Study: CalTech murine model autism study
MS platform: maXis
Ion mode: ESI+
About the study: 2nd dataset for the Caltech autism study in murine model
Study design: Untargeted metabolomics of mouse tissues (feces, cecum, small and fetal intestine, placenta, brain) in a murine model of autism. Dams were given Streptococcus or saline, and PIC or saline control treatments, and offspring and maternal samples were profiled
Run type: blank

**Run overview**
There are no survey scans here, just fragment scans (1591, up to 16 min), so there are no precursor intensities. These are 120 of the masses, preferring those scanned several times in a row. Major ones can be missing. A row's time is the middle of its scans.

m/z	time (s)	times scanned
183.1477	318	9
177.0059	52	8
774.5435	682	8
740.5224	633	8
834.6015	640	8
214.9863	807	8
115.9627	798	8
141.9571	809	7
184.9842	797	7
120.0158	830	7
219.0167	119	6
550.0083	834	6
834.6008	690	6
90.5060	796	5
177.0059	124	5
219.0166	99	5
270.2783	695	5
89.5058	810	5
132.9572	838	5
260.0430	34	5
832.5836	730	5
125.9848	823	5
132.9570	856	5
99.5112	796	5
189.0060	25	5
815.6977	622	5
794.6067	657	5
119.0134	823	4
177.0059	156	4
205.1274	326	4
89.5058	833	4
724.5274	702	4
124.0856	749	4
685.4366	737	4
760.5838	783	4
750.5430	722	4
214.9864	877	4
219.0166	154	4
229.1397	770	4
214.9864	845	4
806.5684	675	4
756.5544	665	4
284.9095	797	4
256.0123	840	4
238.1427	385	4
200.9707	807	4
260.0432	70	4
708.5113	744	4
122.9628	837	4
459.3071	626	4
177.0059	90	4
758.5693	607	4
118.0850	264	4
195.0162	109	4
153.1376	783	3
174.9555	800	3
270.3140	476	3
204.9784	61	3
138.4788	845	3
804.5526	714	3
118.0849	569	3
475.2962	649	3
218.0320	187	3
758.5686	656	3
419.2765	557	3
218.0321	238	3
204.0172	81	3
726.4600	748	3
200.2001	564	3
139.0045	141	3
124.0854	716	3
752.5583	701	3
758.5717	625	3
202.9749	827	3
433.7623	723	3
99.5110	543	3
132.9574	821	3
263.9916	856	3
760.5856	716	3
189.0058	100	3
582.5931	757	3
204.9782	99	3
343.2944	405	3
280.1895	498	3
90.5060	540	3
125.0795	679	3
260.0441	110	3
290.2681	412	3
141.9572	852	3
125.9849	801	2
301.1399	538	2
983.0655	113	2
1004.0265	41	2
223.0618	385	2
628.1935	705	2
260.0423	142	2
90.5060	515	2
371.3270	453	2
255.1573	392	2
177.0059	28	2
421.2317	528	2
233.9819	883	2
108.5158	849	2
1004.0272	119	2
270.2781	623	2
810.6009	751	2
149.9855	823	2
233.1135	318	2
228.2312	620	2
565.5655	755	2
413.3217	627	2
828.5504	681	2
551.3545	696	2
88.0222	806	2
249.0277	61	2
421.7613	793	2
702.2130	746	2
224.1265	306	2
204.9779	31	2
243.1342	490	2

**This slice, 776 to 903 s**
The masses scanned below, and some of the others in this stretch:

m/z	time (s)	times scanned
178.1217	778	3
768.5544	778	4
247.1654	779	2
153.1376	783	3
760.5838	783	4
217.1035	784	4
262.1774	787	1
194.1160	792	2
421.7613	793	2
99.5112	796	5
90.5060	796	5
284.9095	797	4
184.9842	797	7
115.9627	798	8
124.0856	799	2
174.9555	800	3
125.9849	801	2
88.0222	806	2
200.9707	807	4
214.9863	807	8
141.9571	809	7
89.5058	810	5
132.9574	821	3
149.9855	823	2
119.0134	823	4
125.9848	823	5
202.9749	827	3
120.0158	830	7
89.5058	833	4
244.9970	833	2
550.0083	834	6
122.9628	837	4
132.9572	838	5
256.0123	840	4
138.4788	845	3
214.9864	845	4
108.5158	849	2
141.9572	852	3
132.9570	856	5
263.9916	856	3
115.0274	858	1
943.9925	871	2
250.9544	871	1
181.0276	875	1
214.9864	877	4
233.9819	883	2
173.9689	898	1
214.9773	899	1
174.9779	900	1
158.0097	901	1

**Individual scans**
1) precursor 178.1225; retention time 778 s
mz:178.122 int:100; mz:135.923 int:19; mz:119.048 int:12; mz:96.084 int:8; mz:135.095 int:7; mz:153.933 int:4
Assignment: Best ion formula, uncertain: C11H16NO+.

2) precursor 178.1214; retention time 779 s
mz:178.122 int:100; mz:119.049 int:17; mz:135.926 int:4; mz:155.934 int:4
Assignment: Best ion formula, uncertain: C11H16NO+.
Peaks: 119.049: C8H7O+; 178.122: C11H16NO+ (precursor)

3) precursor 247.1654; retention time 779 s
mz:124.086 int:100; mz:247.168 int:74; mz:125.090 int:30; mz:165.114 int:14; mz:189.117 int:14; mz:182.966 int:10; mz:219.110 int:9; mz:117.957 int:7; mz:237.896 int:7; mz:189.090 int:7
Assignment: Best ion formula, uncertain: C12H19N6+. A better scan would help confirm this.
Peaks: 124.086: C6H10N3+; 165.114: C8H13N4+; 247.168: C12H19N6+ (precursor)

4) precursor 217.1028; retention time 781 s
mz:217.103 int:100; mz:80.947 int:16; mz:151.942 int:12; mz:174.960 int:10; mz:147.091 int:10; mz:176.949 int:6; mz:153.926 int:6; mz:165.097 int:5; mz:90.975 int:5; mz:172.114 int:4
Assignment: Likely inorganic or metal-containing ion. A better scan would help confirm this.

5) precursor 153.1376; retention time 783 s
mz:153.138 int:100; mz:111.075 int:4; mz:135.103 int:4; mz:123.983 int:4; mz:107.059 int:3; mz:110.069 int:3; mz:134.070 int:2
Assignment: Best ion formula, uncertain: C9H17N2+. A better scan would help confirm this.

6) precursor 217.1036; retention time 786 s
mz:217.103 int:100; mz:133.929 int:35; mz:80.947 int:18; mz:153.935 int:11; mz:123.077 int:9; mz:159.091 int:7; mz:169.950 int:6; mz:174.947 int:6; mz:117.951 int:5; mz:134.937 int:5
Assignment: Likely inorganic or metal-containing ion. A better scan would help confirm this.

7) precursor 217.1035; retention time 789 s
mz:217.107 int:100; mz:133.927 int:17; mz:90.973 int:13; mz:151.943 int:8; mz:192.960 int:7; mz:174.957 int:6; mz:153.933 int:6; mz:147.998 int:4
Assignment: Likely inorganic or metal-containing ion. A better scan would help confirm this.

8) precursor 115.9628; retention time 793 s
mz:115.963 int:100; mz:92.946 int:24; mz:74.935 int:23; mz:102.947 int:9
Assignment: Likely inorganic or metal-containing ion. A better scan would help confirm this.

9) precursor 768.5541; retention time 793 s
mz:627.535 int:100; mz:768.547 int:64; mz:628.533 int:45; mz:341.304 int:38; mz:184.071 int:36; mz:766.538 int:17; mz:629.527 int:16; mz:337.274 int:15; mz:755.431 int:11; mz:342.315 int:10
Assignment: Ion formula C43H79NO8P+; adduct and structure open. Likely class: Glycerophospholipids.
Peaks: 337.274: C21H37O3+; 341.304: C21H41O3+; 342.315: C24H40N+; 627.535: C41H71O4+; 629.527: C37H74O5P+; 768.547: C43H79NO8P+ (precursor)

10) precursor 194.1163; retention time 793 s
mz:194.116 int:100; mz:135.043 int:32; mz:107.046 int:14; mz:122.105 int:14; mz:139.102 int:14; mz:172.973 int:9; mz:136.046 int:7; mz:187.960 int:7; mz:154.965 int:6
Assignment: Ion formula C11H16NO2+; adduct and structure open. A better scan would help confirm this.

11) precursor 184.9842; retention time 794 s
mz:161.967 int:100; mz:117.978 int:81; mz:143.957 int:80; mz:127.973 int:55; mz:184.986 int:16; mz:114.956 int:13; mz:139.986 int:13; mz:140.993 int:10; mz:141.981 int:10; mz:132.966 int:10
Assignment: Likely inorganic or metal-containing ion.

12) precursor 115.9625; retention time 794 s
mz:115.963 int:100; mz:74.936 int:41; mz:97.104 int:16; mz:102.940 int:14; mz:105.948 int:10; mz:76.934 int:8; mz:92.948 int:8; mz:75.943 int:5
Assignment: Likely inorganic or metal-containing ion. A better scan would help confirm this.

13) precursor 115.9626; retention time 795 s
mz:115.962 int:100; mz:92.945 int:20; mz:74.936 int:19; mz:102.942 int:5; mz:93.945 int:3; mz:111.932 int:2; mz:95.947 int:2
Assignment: Likely inorganic or metal-containing ion. A better scan would help confirm this.

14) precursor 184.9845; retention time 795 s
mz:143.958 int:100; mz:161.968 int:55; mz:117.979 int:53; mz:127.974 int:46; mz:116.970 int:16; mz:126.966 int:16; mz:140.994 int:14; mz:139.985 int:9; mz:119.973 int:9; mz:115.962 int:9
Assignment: Likely inorganic or metal-containing ion.

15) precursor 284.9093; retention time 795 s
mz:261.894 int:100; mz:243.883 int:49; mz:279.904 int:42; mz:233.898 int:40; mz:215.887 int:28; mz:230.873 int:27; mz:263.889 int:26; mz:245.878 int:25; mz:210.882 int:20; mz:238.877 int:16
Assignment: Likely inorganic or metal-containing ion.

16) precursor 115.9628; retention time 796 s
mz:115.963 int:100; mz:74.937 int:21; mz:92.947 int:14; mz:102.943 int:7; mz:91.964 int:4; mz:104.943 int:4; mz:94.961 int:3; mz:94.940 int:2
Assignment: Likely inorganic or metal-containing ion. A better scan would help confirm this.

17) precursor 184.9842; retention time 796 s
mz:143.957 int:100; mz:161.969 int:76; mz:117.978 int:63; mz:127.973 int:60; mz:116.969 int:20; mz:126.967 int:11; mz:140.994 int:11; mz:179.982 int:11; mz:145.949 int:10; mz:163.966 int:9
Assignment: Likely inorganic or metal-containing ion.

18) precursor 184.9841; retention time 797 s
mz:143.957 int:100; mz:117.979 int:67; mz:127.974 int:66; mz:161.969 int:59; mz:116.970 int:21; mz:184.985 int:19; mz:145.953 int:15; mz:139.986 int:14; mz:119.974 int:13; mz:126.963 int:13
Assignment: Likely inorganic or metal-containing ion.

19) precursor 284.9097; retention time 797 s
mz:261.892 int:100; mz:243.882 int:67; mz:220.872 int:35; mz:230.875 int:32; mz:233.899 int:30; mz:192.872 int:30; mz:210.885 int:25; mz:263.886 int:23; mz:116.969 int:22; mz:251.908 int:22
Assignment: Likely inorganic or metal-containing ion. A better scan would help confirm this.

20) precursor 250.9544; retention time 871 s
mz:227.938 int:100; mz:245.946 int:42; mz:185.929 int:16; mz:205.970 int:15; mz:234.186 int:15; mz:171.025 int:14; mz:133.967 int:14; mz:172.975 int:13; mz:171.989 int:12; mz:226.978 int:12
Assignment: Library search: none. No formula scored well.

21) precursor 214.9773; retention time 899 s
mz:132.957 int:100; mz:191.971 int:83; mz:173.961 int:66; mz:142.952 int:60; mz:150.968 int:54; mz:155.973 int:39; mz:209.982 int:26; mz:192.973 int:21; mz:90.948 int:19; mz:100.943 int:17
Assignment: Likely inorganic or metal-containing ion.

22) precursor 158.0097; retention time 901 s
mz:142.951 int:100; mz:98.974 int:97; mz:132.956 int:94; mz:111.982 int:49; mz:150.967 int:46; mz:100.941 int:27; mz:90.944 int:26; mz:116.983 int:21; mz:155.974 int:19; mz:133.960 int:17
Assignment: Likely inorganic or metal-containing ion.

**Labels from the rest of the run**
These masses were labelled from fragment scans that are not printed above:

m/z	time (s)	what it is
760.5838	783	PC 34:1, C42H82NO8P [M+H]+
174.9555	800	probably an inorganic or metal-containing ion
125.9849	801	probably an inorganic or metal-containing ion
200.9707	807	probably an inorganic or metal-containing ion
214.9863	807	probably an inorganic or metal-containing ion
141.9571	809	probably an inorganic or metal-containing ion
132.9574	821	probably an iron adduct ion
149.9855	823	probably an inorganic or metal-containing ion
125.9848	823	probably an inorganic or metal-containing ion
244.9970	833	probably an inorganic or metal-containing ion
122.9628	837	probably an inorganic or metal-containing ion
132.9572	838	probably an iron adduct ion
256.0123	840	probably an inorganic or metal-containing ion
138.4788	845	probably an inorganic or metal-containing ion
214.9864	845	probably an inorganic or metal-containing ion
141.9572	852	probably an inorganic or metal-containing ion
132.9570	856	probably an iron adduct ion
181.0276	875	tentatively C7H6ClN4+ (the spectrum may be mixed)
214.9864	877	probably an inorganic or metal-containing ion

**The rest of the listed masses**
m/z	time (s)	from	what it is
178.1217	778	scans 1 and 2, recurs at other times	tentatively C11H16NO+ (perhaps background, or a peak's tail)
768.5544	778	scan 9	C43H79NO8P+
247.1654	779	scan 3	tentatively C12H19N6+
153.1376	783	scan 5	tentatively C9H17N2+
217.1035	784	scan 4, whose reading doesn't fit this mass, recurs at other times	not assigned (perhaps background, or a peak's tail)
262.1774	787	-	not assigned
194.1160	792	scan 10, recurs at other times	probably C11H16NO2+ (perhaps background, or a peak's tail)
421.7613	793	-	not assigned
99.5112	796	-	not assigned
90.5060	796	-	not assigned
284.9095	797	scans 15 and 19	probably an inorganic or metal-containing ion
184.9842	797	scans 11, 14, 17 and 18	probably an inorganic or metal-containing ion
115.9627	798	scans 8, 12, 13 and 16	probably an inorganic or metal-containing ion
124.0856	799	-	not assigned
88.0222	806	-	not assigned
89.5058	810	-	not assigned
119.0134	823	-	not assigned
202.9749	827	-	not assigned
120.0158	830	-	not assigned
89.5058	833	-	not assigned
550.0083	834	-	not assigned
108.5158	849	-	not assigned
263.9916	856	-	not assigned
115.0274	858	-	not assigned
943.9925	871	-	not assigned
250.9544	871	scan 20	not assigned
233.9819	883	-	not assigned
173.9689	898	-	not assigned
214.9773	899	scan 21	probably an inorganic or metal-containing ion
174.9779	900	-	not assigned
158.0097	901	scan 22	probably an inorganic or metal-containing ion